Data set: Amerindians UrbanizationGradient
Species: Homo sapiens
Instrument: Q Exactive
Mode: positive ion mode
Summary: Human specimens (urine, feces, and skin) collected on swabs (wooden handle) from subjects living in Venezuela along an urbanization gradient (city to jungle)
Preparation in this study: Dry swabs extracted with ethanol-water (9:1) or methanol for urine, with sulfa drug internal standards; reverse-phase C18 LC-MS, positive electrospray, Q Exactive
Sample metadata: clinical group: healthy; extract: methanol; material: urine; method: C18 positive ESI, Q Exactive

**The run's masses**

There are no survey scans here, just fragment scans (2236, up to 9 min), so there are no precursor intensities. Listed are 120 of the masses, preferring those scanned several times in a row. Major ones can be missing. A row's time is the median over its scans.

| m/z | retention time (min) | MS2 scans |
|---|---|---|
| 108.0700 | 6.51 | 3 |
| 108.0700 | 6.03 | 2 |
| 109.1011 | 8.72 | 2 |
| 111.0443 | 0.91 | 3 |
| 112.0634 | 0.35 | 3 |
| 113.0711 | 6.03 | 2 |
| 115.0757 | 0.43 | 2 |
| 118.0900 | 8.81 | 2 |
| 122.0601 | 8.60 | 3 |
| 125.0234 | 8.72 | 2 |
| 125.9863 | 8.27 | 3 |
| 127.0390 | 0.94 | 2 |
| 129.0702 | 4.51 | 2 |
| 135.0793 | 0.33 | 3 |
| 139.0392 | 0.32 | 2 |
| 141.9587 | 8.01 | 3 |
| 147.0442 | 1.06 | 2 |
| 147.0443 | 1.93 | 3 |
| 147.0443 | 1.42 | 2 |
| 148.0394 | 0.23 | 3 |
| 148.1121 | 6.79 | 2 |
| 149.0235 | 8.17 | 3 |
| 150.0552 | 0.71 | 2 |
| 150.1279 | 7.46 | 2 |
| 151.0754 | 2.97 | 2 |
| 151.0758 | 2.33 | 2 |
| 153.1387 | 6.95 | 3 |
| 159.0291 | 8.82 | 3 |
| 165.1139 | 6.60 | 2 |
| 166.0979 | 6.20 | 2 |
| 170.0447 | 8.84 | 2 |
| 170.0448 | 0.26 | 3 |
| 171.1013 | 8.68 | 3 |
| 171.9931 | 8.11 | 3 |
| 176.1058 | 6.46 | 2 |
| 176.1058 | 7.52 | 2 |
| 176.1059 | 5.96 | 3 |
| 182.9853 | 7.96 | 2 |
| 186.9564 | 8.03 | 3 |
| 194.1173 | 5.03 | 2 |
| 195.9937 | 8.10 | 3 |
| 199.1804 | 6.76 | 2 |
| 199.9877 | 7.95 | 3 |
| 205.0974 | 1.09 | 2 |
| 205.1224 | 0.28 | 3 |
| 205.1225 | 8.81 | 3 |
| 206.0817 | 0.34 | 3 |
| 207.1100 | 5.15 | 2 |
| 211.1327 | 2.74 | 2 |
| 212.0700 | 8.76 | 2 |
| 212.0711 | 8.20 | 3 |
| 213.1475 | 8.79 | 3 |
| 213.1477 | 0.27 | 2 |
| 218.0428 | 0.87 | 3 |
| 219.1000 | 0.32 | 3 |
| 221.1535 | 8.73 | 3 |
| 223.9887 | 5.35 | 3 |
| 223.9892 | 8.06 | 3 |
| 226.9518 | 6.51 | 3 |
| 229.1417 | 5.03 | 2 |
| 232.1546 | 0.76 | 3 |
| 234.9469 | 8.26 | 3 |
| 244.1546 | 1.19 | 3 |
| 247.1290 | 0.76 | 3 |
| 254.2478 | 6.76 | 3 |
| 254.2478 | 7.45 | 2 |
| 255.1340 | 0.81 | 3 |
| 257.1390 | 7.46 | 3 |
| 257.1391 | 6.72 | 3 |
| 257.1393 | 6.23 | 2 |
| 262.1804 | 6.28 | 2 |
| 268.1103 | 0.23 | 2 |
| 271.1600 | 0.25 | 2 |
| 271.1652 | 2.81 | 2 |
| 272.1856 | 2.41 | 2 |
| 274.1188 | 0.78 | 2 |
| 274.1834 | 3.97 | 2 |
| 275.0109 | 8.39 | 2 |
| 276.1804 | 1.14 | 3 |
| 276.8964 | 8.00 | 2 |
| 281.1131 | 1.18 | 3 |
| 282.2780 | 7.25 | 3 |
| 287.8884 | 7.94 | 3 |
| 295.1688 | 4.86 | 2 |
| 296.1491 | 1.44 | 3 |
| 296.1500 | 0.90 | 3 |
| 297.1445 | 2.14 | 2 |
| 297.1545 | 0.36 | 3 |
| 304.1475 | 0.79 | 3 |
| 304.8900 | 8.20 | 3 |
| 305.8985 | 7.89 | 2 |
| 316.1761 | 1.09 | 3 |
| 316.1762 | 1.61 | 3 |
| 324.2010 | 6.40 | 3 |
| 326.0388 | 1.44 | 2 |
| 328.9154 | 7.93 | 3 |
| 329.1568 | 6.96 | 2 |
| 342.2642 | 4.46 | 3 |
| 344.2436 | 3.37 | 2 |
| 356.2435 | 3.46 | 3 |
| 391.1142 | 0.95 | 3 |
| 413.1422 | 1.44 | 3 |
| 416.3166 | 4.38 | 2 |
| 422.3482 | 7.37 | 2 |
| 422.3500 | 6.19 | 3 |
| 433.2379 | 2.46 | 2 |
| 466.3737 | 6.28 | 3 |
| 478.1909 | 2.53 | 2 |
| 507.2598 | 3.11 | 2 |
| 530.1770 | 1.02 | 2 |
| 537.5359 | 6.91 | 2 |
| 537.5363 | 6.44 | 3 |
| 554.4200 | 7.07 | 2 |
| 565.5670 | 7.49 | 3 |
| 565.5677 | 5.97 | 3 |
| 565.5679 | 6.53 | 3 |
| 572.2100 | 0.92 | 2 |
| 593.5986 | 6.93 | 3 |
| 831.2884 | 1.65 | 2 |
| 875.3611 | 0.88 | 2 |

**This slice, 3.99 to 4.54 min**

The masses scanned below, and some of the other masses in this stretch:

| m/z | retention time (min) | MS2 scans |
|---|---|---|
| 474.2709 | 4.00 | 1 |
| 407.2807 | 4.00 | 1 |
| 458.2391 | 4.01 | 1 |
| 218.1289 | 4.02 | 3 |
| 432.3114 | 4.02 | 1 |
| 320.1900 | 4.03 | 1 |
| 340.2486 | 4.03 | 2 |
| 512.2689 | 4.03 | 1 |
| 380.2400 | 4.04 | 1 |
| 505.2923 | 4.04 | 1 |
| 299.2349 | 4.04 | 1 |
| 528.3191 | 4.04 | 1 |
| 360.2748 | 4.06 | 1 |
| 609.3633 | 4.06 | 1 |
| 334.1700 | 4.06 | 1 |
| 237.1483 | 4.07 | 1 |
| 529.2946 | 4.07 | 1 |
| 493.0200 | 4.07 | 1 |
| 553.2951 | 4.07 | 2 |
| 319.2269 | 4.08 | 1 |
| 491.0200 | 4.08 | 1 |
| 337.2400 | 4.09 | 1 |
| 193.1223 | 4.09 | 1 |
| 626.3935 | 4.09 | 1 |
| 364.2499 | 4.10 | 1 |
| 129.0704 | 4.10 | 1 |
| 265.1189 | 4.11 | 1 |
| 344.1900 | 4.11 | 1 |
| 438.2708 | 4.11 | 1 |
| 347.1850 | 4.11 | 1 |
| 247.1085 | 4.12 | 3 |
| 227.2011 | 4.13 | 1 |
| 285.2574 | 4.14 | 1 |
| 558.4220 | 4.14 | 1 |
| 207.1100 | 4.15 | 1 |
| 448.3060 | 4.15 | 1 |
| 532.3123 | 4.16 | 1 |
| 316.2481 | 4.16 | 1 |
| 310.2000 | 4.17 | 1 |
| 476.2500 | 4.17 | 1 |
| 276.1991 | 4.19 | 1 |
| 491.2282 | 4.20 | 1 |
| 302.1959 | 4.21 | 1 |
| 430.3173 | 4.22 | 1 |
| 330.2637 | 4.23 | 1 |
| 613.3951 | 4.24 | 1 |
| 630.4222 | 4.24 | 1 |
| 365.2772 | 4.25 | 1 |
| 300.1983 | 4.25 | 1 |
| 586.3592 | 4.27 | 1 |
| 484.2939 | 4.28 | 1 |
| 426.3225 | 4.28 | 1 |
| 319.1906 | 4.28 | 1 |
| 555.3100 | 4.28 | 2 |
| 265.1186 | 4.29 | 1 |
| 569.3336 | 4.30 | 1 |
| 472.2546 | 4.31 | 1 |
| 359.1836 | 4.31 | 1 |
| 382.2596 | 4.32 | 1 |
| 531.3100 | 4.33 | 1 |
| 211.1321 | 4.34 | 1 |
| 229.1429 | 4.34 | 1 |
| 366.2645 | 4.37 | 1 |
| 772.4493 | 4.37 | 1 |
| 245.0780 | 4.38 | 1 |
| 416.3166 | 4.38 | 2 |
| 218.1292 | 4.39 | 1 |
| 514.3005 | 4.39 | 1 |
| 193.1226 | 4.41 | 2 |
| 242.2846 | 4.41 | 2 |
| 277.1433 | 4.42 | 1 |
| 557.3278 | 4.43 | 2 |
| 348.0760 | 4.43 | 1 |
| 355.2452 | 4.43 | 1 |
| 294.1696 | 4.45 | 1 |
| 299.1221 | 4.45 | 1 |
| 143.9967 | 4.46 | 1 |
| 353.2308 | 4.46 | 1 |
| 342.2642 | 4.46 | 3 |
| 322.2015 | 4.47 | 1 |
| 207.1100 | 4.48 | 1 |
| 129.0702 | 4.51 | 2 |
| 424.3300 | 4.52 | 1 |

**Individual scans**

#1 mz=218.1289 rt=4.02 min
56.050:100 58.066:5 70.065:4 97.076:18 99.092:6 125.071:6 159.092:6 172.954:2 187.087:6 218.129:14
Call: [M+H]+ of Noramidopyrine (C12H15N3O); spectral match. CNc1c(C)n(C)n(-c2ccccc2)c1=O.
Peak assignments: m/z 56.050 C3H6N+; m/z 58.066 C3H8N+; m/z 70.065 C4H8N+; m/z 97.076 C5H9N2+; m/z 159.092 C10H11N2+ (C2H5NO lost); m/z 218.129 C12H16N3O+ precursor

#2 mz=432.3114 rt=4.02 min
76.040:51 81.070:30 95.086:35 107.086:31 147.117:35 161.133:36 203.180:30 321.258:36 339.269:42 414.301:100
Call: Composition C26H42NO4+; not identified further.
Peak assignments: m/z 76.040 C2H6NO2+; m/z 81.070 C6H9+; m/z 95.086 C7H11+; m/z 107.086 C8H11+; m/z 147.117 C11H15+; m/z 161.133 C12H17+; m/z 203.180 C15H23+; m/z 321.258 C24H33+; m/z 339.269 C24H35O+ (C2H7NO3 lost); m/z 414.301 C26H40NO3+ (H2O lost)

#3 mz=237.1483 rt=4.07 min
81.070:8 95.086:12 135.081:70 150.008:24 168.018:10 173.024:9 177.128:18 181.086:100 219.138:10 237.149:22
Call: Composition C14H21O3+; not identified further.
Peak assignments: m/z 81.070 C6H9+; m/z 95.086 C7H11+; m/z 135.081 C9H11O+; m/z 177.128 C12H17O+ (C2H4O2 lost); m/z 181.086 C10H13O3+ (C4H8 lost); m/z 219.138 C14H19O2+ (H2O lost); m/z 237.149 C14H21O3+ precursor

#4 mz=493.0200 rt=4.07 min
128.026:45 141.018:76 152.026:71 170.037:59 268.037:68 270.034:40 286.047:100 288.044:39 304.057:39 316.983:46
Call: No confident formula. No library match.

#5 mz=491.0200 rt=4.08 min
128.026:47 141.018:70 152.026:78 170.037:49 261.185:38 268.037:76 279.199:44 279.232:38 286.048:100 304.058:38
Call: No confident formula. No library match.

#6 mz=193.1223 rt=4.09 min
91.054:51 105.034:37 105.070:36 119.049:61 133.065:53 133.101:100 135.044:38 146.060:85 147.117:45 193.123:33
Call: Composition C12H17O2+; not identified further.
Ranked candidates: Jasmonic acid, CCC=CCC1C(=O)CCC1CC(=O)O as [M+H-H2O]+, p=0.13; CC1(C)C2CC=C(C=CC(=O)O)C1C2 as [M+H]+, p=0.05; C=C(C)C1C=CC2(C)OC(=O)CC2C1 as [M+H]+, p=0.03; other, p=0.79
Peak assignments: m/z 91.054 C7H7+; m/z 105.034 C7H5O+ (C5H12O lost); m/z 105.070 C8H9+ (C4H8O2 lost); m/z 119.049 C8H7O+ (C4H10O lost); m/z 133.065 C9H9O+ (C3H8O lost); m/z 133.101 C10H13+ (C2H4O2 lost); m/z 135.044 C8H7O2+ (C4H10 lost); m/z 147.117 C11H15+ (CH2O2 lost); m/z 193.123 C12H17O2+ precursor

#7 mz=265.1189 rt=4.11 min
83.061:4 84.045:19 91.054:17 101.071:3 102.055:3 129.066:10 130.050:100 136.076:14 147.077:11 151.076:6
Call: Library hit: Phenylacetylglutamine; C13H16N2O4; [M+H]+; NC(=O)CCC(NC(=O)Cc1ccccc1)C(=O)O.
Peak assignments: m/z 83.061 C4H7N2+; m/z 84.045 C4H6NO+; m/z 91.054 C7H7+ benzyl/tropylium; m/z 101.071 C4H9N2O+; m/z 102.055 C4H8NO2+; m/z 129.066 C5H9N2O2+; m/z 130.050 C5H8NO3+ (*C(CCC(N)=O)C(=O)O); m/z 136.076 C8H10NO+ (*NC(=O)Cc1ccccc1); m/z 147.077 C5H11N2O3+ (*NC(CCC(N)=O)C(=O)O)

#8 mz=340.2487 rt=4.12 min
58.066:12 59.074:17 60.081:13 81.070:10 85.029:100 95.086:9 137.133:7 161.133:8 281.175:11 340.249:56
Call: [M+H]+ of CAR 12:2, C19H33NO4 (rule-based lipid annotation).
Peak assignments: m/z 58.066 C3H8N+; m/z 60.081 C3H10N+; m/z 81.070 C6H9+; m/z 85.029 C4H5O2+; m/z 95.086 C7H11+; m/z 137.133 C10H17+; m/z 161.133 C12H17+; m/z 281.175 C16H25O4+ (C3H9N lost); m/z 340.249 C19H34NO4+ precursor

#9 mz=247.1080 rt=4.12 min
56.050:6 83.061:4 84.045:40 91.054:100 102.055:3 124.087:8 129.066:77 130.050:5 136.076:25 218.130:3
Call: [M+H]+ of Antineoplaston A10 (C13H14N2O3); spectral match. O=C1CCC(NC(=O)Cc2ccccc2)C(=O)N1.
Peak assignments: m/z 56.050 C3H6N+; m/z 83.061 C4H7N2+; m/z 84.045 C4H6NO+; m/z 91.054 C7H7+ benzyl/tropylium; m/z 129.066 C5H9N2O2+ (*NC1CCC(=O)NC1=O); m/z 136.076 C8H10NO+ (*NC(=O)Cc1ccccc1)

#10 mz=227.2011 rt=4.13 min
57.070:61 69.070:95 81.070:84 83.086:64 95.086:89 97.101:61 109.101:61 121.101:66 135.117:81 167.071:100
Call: Ion C14H27O2+, likely [M+H]+ of C14H26O2; structure open.
Peak assignments: m/z 57.070 C4H9+; m/z 69.070 C5H9+; m/z 81.070 C6H9+; m/z 83.086 C6H11+; m/z 95.086 C7H11+; m/z 97.101 C7H13+; m/z 109.101 C8H13+; m/z 121.101 C9H13+

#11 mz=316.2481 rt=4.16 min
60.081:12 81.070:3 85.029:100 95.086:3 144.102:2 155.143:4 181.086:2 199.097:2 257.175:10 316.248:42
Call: CAR 10:0, C17H33NO4, [M+H]+ (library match).
Peak assignments: m/z 60.081 C3H10N+; m/z 81.070 C6H9+; m/z 85.029 C4H5O2+; m/z 95.086 C7H11+; m/z 144.102 C7H14NO2+; m/z 155.143 C10H19O+; m/z 257.175 C14H25O4+ (C3H9N lost); m/z 316.248 C17H34NO4+ precursor

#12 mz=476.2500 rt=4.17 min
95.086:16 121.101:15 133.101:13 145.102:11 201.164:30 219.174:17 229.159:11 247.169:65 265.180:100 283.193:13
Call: Ion C22H38NO10+, likely [M+NH4]+ of C22H34O10; structure open.
Peak assignments: m/z 95.086 C7H11+; m/z 121.101 C9H13+; m/z 133.101 C10H13+; m/z 145.102 C11H13+; m/z 201.164 C15H21+; m/z 219.174 C15H23O+; m/z 229.159 C16H21O+; m/z 247.169 C16H23O2+; m/z 265.180 C16H25O3+; m/z 283.193 C19H25NO+•

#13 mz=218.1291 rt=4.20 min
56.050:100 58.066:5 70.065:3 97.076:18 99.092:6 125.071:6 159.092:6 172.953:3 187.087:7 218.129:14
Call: C12H15N3O, seen as [M+H]+. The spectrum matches Noramidopyrine, CNc1c(C)n(C)n(-c2ccccc2)c1=O (MSI level 2).
Peak assignments: m/z 56.050 C3H6N+; m/z 58.066 C3H8N+; m/z 70.065 C4H8N+; m/z 97.076 C5H9N2+; m/z 159.092 C10H11N2+ (C2H5NO lost); m/z 218.129 C12H16N3O+ precursor

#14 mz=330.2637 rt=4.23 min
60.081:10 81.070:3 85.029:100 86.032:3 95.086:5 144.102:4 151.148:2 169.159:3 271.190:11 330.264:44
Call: [M+H]+ of CAR 11:0, C18H35NO4 (rule-based lipid annotation).
Peak assignments: m/z 60.081 C3H10N+; m/z 85.029 C4H5O2+; m/z 95.086 C7H11+; m/z 271.190 C15H27O4+ (C3H9N lost); m/z 330.264 C18H36NO4+ precursor

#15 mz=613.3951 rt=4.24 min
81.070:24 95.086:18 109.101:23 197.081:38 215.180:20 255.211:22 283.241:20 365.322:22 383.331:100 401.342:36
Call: Ion C33H57O10+, likely [M+H]+ of C33H56O10; structure open. Likely class: Steroids and steroid derivatives.
Peak assignments: m/z 81.070 C6H9+; m/z 95.086 C7H11+; m/z 109.101 C8H13+; m/z 197.081 C10H13O4+; m/z 215.180 C16H23+; m/z 255.211 C19H27+; m/z 283.241 C21H31+; m/z 383.331 C27H43O+; m/z 401.342 C27H45O2+

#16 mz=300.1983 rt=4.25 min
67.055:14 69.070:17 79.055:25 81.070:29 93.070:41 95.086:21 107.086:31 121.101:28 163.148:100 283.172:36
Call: Composition C16H30NO2S+; not identified further.
Peak assignments: m/z 67.055 C5H7+; m/z 69.070 C5H9+; m/z 79.055 C6H7+; m/z 81.070 C6H9+; m/z 93.070 C7H9+; m/z 95.086 C7H11+; m/z 107.086 C8H11+; m/z 121.101 C9H13+; m/z 163.148 C12H19+; m/z 283.172 C16H27O2S+ (NH3 lost)

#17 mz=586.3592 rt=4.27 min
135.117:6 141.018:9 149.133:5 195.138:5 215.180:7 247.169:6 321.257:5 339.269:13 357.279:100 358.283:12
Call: Ion C30H52NO10+, likely [M+NH4]+ of C30H48O10; structure open. Likely class: Steroids and steroid derivatives.
Ranked candidates for C30H48O10 [M+NH4]+: CC(CCC(=O)O)C1CCC2C3C(O)CC4CC(OC5OC(C(=O)O)C(O)C(O)C5O)CCC4(C)C3CCC12C, p=0.14; chenodeoxycholoyl-24-O-(beta-glucuronate), CC(CCC(=O)OC1OC(C(=O)O)C(O)C(O)C1O)C1CCC2C3C(O)CC4CC(O)CCC4(C)C3CCC12C, p=0.11; hyodeoxycholate 6-O-(beta-glucuronate), CC(CCC(=O)O)C1CCC2C3CC(OC4OC(C(=O)O)C(O)C(O)C4O)C4CC(O)CCC4(C)C3CCC12C, p=0.06; deoxycholic acid 3-glucuronide, CC(CCC(=O)O)C1CCC2C3CCC4CC(OC5OC(C(=O)O)C(O)C(O)C5O)CCC4(C)C3CC(O)C12C, p=0.05; other, p=0.64
Peak assignments: m/z 135.117 C10H15+; m/z 141.018 C6H5O4+; m/z 149.133 C11H17+; m/z 195.138 C12H19O2+; m/z 215.180 C16H23+; m/z 247.169 C16H23O2+; m/z 321.257 C24H33+; m/z 357.279 C24H37O2+

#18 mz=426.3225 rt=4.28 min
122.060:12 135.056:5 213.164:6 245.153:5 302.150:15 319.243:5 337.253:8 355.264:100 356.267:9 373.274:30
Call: Level 3: C24H40O5 | [M+NH4]+ | cholic acid or isomer | CC(CCC(=O)O)C1CCC2C3C(O)CC4CC(O)CCC4(C)C3CC(O)C12C.
Peak assignments: m/z 213.164 C16H21+; m/z 337.253 C24H33O+; m/z 355.264 C24H35O2+; m/z 373.274 C24H37O3+ (2 H2O + NH3 lost)

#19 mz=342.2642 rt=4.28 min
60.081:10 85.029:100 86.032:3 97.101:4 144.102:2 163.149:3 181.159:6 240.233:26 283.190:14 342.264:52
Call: Fragments are those of a acylcarnitine. Mass fits CAR 12:1, C19H35NO4, as [M+H]+.
Peak assignments: m/z 60.081 C3H10N+; m/z 85.029 C4H5O2+; m/z 181.159 C12H21O+; m/z 240.233 C15H30NO+; m/z 283.190 C16H27O4+ (C3H9N lost); m/z 342.264 C19H36NO4+ precursor

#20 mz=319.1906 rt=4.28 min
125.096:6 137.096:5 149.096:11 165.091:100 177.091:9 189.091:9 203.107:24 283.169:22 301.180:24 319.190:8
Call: Composition C19H27O4+; not identified further.
Peak assignments: m/z 125.096 C8H13O+; m/z 137.096 C9H13O+; m/z 149.096 C10H13O+; m/z 165.091 C10H13O2+; m/z 177.091 C11H13O2+; m/z 189.091 C12H13O2+; m/z 203.107 C13H15O2+; m/z 283.169 C19H23O2+ (2 H2O lost); m/z 301.180 C19H25O3+ (H2O lost); m/z 319.190 C19H27O4+ precursor

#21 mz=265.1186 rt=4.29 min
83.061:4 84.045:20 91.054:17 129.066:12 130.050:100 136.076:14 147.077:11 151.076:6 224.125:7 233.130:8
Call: Level 2: Phenylacetylglutamine | C13H16N2O4 | [M+H]+ | NC(=O)CCC(NC(=O)Cc1ccccc1)C(=O)O.
Peak assignments: m/z 83.061 C4H7N2+; m/z 84.045 C4H6NO+; m/z 91.054 C7H7+ benzyl/tropylium; m/z 129.066 C5H9N2O2+; m/z 130.050 C5H8NO3+ (*C(CCC(N)=O)C(=O)O); m/z 136.076 C8H10NO+ (*NC(=O)Cc1ccccc1); m/z 147.077 C5H11N2O3+ (*NC(CCC(N)=O)C(=O)O)

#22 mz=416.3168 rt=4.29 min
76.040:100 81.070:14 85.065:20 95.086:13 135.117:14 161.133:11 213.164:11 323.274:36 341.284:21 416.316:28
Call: Composition C26H42NO3+; not identified further. Likely class: Steroids and steroid derivatives.
Peak assignments: m/z 76.040 C2H6NO2+; m/z 81.070 C6H9+; m/z 85.065 C5H9O+; m/z 95.086 C7H11+; m/z 135.117 C10H15+; m/z 161.133 C12H17+; m/z 213.164 C16H21+; m/z 323.274 C24H35+ (C2H7NO3 lost); m/z 341.284 C24H37O+ (C2H5NO2 lost); m/z 416.316 C26H42NO3+ precursor

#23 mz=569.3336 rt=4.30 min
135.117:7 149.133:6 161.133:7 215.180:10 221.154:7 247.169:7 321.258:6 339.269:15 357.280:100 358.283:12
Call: Appears at about the same time as scan 17, and the two masses fit one molecule, C30H48O10, as [M+NH4]+ there and [M+H]+ here. [M+H]+ of C30H48O10; probably CC(CCC(=O)O)C1CCC2C3C(O)CC4CC(OC5OC(C(=O)O)C(O)C(O)C5O)CCC4(C)C3CCC12C or a near isomer. Likely class: Steroids and steroid derivatives.
Peak assignments: m/z 135.117 C10H15+; m/z 149.133 C11H17+; m/z 161.133 C12H17+; m/z 215.180 C16H23+; m/z 221.154 C14H21O2+; m/z 247.169 C16H23O2+; m/z 339.269 C24H35O+; m/z 357.280 C24H37O2+

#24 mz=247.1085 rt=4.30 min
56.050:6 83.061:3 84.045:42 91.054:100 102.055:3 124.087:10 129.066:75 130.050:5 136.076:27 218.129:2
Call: Antineoplaston A10, C13H14N2O3, [M+H]+, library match (level 2). SMILES O=C1CCC(NC(=O)Cc2ccccc2)C(=O)N1.
Peak assignments: m/z 56.050 C3H6N+; m/z 83.061 C4H7N2+; m/z 84.045 C4H6NO+; m/z 91.054 C7H7+ benzyl/tropylium; m/z 129.066 C5H9N2O2+ (*NC1CCC(=O)NC1=O); m/z 136.076 C8H10NO+ (*NC(=O)Cc1ccccc1)

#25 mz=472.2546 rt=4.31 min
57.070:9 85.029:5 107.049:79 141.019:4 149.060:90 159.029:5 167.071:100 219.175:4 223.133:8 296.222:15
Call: Ion C23H38NO9+, likely [M+NH4]+ of C23H34O9; structure open.
Ranked candidates for C23H34O9 [M+NH4]+: CC(C)(C)c1cc(CCC(=O)OC2OC(C(=O)O)C(O)C(O)C2O)cc(C(C)(C)C)c1O (in silico), p=0.19; other, p=0.81
Peak assignments: m/z 57.070 C4H9+; m/z 85.029 C4H5O2+; m/z 107.049 C7H7O+; m/z 141.019 C6H5O4+; m/z 149.060 C9H9O2+; m/z 159.029 C6H7O5+; m/z 167.071 C9H11O3+; m/z 219.175 C15H23O+; m/z 223.133 C13H19O3+; m/z 296.222 C17H30NO3+

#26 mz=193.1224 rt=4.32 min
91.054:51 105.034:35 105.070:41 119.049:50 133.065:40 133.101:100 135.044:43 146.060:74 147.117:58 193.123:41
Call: Composition C12H17O2+; not identified further.
Ranked candidates: Jasmonic acid, CCC=CCC1C(=O)CCC1CC(=O)O as [M+H-H2O]+, p=0.27; CC1(C)C2CC=C(C=CC(=O)O)C1C2 as [M+H]+, p=0.08; other, p=0.65
Peak assignments: m/z 91.054 C7H7+; m/z 105.034 C7H5O+ (C5H12O lost); m/z 105.070 C8H9+ (C4H8O2 lost); m/z 119.049 C8H7O+ (C4H10O lost); m/z 133.065 C9H9O+ (C3H8O lost); m/z 133.101 C10H13+ (C2H4O2 lost); m/z 135.044 C8H7O2+ (C4H10 lost); m/z 147.117 C11H15+ (CH2O2 lost); m/z 193.123 C12H17O2+ precursor

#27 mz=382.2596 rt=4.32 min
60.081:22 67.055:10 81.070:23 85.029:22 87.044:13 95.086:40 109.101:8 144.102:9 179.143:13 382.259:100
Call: [M+H]+ of CAR 14:3;O, C21H35NO5 (rule-based lipid annotation).
Peak assignments: m/z 60.081 C3H10N+; m/z 67.055 C5H7+; m/z 81.070 C6H9+; m/z 85.029 C4H5O2+; m/z 87.044 C4H7O2+; m/z 95.086 C7H11+; m/z 109.101 C8H13+; m/z 144.102 C7H14NO2+; m/z 179.143 C12H19O+; m/z 382.259 C21H36NO5+ precursor

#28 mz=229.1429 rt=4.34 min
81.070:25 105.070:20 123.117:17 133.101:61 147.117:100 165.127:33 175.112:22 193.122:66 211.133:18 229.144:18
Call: [M+H]+ of C12H20O4. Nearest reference: FA 12:2;O2; the fit is partial.
Peak assignments: m/z 81.070 C6H9+; m/z 105.070 C8H9+; m/z 123.117 C9H15+; m/z 133.101 C10H13+; m/z 147.117 C11H15+; m/z 165.127 C11H17O+ (CH2O2 + H2O lost); m/z 175.112 C12H15O+ (3 H2O lost); m/z 193.122 C12H17O2+ (2 H2O lost); m/z 229.144 C12H21O4+ precursor

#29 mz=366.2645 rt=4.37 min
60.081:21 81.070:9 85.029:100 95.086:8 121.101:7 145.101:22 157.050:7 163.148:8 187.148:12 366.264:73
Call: Lipid: CAR 14:3 (C21H35NO4, [M+H]+).
Peak assignments: m/z 60.081 C3H10N+; m/z 81.070 C6H9+; m/z 85.029 C4H5O2+; m/z 95.086 C7H11+; m/z 121.101 C9H13+; m/z 145.101 C11H13+; m/z 157.050 C7H9O4+; m/z 163.148 C12H19+; m/z 187.148 C14H19+; m/z 366.264 C21H36NO4+ precursor

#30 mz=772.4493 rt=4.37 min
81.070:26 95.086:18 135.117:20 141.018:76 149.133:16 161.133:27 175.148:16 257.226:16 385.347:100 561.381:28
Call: Ion C39H66NO14+, likely [M+NH4]+ of C39H62O14; structure open.
Peak assignments: m/z 81.070 C6H9+; m/z 95.086 C7H11+; m/z 135.117 C10H15+; m/z 141.018 C6H5O4+; m/z 149.133 C11H17+; m/z 161.133 C12H17+; m/z 175.148 C13H19+; m/z 257.226 C19H29+; m/z 385.347 C27H45O+; m/z 561.381 C33H53O7+

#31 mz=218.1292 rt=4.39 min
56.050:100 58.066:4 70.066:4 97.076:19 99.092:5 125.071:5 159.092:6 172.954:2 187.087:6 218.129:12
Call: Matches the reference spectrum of Noramidopyrine. Formula C12H15N3O, ion [M+H]+, structure CNc1c(C)n(C)n(-c2ccccc2)c1=O.
Peak assignments: m/z 56.050 C3H6N+; m/z 58.066 C3H8N+; m/z 70.066 C4H8N+; m/z 97.076 C5H9N2+; m/z 159.092 C10H11N2+ (C2H5NO lost); m/z 218.129 C12H16N3O+ precursor

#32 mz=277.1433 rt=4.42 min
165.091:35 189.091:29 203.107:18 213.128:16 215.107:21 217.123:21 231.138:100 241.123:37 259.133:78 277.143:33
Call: Composition C16H21O4+; not identified further.
Peak assignments: m/z 165.091 C10H13O2+; m/z 189.091 C12H13O2+ (C4H8O2 lost); m/z 203.107 C13H15O2+ (C3H6O2 lost); m/z 213.128 C15H17O+ (CH2O2 + H2O lost); m/z 215.107 C14H15O2+ (C2H6O2 lost); m/z 217.123 C14H17O2+ (C2H4O2 lost); m/z 231.138 C15H19O2+ (CH2O2 lost); m/z 241.123 C16H17O2+ (2 H2O lost); m/z 259.133 C16H19O3+ (H2O lost); m/z 277.143 C16H21O4+ precursor

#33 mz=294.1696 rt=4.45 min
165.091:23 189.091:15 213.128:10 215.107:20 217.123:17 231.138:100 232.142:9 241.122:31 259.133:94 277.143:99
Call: Ion C16H24NO4+, likely [M+NH4]+ of C16H20O4; structure open.
Ranked candidates for C16H20O4 [M+NH4]+: CC1=C(C)C(=O)C(CCC2(C)CCC(=O)O2)=C(C)C1=O, p=0.24; CC(=CCC1=C(C)C(=O)C(C)=C(C)C1=O)CCC(=O)O, p=0.16; other, p=0.60
Peak assignments: m/z 165.091 C10H13O2+; m/z 189.091 C12H13O2+; m/z 213.128 C15H17O+; m/z 215.107 C14H15O2+; m/z 217.123 C14H17O2+ (C2H7NO2 lost); m/z 231.138 C15H19O2+ (CH5NO2 lost); m/z 241.122 C16H17O2+ (2 H2O + NH3 lost); m/z 259.133 C16H19O3+ (H2O + NH3 lost); m/z 277.143 C16H21O4+ (NH3 lost)

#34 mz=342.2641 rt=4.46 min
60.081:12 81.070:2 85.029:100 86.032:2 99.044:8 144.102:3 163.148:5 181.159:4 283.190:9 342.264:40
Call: Level 3: CAR 12:1 | C19H35NO4 | [M+H]+.
Peak assignments: m/z 60.081 C3H10N+; m/z 85.029 C4H5O2+; m/z 99.044 C5H7O2+; m/z 163.148 C12H19+; m/z 181.159 C12H21O+; m/z 283.190 C16H27O4+ (C3H9N lost); m/z 342.264 C19H36NO4+ precursor

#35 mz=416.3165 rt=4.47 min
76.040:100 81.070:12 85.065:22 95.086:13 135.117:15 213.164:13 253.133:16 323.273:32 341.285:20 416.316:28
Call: Composition C26H42NO3+; not identified further.
Peak assignments: m/z 76.040 C2H6NO2+; m/z 81.070 C6H9+; m/z 85.065 C5H9O+; m/z 95.086 C7H11+; m/z 135.117 C10H15+; m/z 213.164 C16H21+; m/z 323.273 C24H35+ (C2H7NO3 lost); m/z 341.285 C24H37O+ (C2H5NO2 lost); m/z 416.316 C26H42NO3+ precursor

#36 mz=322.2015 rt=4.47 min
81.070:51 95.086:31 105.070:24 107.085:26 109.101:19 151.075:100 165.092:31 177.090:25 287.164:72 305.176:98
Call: Ion C18H28NO4+, likely [M+NH4]+ of C18H24O4; structure open.
Ranked candidates for C18H24O4 [M+NH4]+: COc1cc2c(c(OC)c1)C(=O)OC(C)CCCC=CCC2, p=0.09; CC(=CCCC1(C)CCc2cc(O)c(C)c(C)c2O1)C(=O)O (in silico), p=0.05; other, p=0.86
Peak assignments: m/z 81.070 C6H9+; m/z 95.086 C7H11+; m/z 105.070 C8H9+; m/z 107.085 C8H11+; m/z 109.101 C8H13+; m/z 151.075 C9H11O2+; m/z 165.092 C10H13O2+; m/z 287.164 C18H23O3+ (H2O + NH3 lost); m/z 305.176 C18H25O4+ (NH3 lost)

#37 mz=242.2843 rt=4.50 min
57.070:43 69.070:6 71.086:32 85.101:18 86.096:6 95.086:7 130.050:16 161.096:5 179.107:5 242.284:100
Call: Composition C16H36N+; not identified further.
Peak assignments: m/z 57.070 C4H9+; m/z 69.070 C5H9+; m/z 71.086 C5H11+; m/z 85.101 C6H13+; m/z 86.096 C5H12N+; m/z 242.284 C16H36N+ precursor

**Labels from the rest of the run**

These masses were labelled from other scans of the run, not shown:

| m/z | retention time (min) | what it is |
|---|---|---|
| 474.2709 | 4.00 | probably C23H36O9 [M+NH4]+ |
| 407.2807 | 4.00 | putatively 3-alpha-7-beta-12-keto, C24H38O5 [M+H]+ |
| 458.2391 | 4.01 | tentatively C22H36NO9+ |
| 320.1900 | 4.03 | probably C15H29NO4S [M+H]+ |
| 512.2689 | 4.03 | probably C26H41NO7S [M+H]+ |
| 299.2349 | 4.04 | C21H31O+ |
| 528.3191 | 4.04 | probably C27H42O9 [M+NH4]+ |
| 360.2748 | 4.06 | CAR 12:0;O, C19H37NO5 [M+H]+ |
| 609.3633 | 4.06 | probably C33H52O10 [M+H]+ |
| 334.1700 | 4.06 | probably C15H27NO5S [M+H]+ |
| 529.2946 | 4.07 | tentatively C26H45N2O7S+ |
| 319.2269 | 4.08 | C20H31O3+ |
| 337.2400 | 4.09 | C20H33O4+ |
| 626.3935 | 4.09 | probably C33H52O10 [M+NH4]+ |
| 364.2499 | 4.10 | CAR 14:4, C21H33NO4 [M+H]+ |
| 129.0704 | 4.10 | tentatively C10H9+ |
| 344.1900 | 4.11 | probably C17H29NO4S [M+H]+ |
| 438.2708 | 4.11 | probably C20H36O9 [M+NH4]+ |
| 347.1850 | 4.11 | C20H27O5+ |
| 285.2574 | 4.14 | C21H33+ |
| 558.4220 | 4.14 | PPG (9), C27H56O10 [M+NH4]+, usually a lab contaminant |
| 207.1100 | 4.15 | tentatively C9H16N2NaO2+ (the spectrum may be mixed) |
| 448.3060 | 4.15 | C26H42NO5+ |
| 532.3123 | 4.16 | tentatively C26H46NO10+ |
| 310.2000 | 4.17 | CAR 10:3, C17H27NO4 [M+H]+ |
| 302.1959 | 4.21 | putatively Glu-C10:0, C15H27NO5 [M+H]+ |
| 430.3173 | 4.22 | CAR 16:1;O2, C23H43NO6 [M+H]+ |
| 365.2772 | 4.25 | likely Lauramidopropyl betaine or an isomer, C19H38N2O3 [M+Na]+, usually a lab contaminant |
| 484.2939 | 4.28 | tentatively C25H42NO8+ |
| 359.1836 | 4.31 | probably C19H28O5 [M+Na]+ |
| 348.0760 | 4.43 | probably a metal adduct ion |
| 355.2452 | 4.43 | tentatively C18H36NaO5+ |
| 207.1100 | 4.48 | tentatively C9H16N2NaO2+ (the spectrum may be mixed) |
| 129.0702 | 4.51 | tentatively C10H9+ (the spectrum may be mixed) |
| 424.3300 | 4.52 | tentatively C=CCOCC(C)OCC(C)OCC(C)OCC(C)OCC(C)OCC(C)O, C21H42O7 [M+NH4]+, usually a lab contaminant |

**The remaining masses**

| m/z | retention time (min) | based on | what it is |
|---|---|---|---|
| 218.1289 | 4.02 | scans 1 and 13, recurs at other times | putatively Noramidopyrine, C12H15N3O [M+H]+ (perhaps background, or a peak's tail) |
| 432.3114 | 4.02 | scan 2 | C26H42NO4+ |
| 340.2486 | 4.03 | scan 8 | CAR 12:2, C19H33NO4 [M+H]+ |
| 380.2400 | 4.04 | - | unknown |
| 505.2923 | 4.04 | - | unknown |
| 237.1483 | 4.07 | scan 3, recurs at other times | C14H21O3+ (perhaps background, or a peak's tail) |
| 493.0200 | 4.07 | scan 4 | unknown |
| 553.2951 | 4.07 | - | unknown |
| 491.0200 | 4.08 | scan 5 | unknown |
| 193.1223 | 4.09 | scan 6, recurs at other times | C12H17O2+ (perhaps background, or a peak's tail) |
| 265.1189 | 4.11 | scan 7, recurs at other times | putatively Phenylacetylglutamine, C13H16N2O4 [M+H]+ (perhaps background, or a peak's tail) |
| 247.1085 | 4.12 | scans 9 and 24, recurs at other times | putatively Antineoplaston A10, C13H14N2O3 [M+H]+ (perhaps background, or a peak's tail) |
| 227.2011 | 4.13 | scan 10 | probably C14H26O2 [M+H]+ |
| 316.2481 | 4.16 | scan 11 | putatively CAR 10:0, C17H33NO4 [M+H]+ |
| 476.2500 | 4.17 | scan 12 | probably C22H34O10 [M+NH4]+ |
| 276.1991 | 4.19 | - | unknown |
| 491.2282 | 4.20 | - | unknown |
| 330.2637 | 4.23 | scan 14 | CAR 11:0, C18H35NO4 [M+H]+ |
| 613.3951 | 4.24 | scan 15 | probably C33H56O10 [M+H]+ |
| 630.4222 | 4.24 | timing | probably [M+NH4]+ of the molecule that gives 613.3951 (C33H56O10) |
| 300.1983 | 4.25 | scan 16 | C16H30NO2S+ |
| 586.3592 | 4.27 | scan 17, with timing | probably [M+NH4]+ of the molecule that gives 569.3336 (C30H48O10) |
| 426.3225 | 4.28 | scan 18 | tentatively cholic acid or an isomer, C24H40O5 [M+NH4]+ |
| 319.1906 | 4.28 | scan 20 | C19H27O4+ |
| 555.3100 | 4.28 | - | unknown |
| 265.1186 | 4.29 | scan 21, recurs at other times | putatively Phenylacetylglutamine, C13H16N2O4 [M+H]+ (perhaps background, or a peak's tail) |
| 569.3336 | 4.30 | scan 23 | likely CC(CCC(=O)O)C1CCC2C3C(O)CC4CC(OC5OC(C(=O)O)C(O)C(O)C5O)CCC4(C)C3CCC12C or an isomer, C30H48O10 [M+H]+ |
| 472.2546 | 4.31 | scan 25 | probably C23H34O9 [M+NH4]+ |
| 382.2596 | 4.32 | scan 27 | CAR 14:3;O, C21H35NO5 [M+H]+ |
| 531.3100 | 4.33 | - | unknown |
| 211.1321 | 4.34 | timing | probably [M+H-H2O]+ of the molecule that gives 229.1429 (tentatively FA 12:2;O2 or an isomer) |
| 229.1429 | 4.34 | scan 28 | tentatively FA 12:2;O2 or an isomer, C12H20O4 [M+H]+ |
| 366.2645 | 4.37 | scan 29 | CAR 14:3, C21H35NO4 [M+H]+ |
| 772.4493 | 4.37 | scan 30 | probably C39H62O14 [M+NH4]+ |
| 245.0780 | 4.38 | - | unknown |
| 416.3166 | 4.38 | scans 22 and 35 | C26H42NO3+ |
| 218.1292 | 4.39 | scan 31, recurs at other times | putatively Noramidopyrine, C12H15N3O [M+H]+ (perhaps background, or a peak's tail) |
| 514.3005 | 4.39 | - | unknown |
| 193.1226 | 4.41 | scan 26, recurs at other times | C12H17O2+ (perhaps background, or a peak's tail) |
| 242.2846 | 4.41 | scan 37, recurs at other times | C16H36N+ (perhaps background, or a peak's tail) |
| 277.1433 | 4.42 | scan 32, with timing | probably [M+H]+ of the molecule that gives 294.1696 (C16H20O4) |
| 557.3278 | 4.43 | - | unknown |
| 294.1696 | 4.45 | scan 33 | probably C16H20O4 [M+NH4]+ |
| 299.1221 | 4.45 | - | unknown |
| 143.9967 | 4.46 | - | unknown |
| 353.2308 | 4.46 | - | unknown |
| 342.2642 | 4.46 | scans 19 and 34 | CAR 12:1, C19H35NO4 [M+H]+ |
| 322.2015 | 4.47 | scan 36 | probably C18H24O4 [M+NH4]+ |

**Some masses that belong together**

- At 4.24 min, 2 masses probably come from one molecule, C33H56O10: 613.3951 [M+H]+ and 630.4222 [M+NH4]+.
- At 4.30 min, 2 masses probably come from one molecule, likely CC(CCC(=O)O)C1CCC2C3C(O)CC4CC(OC5OC(C(=O)O)C(O)C(O)C5O)CCC4(C)C3CCC12C or an isomer (C30H48O10): 569.3336 [M+H]+ and 586.3592 [M+NH4]+.
- At 4.34 min, 2 masses probably come from one molecule, tentatively FA 12:2;O2 or an isomer (C12H20O4): 229.1429 [M+H]+ and 211.1321 [M+H-H2O]+.
- At 4.45 min, 2 masses probably come from one molecule, C16H20O4: 294.1696 [M+NH4]+ and 277.1433 [M+H]+.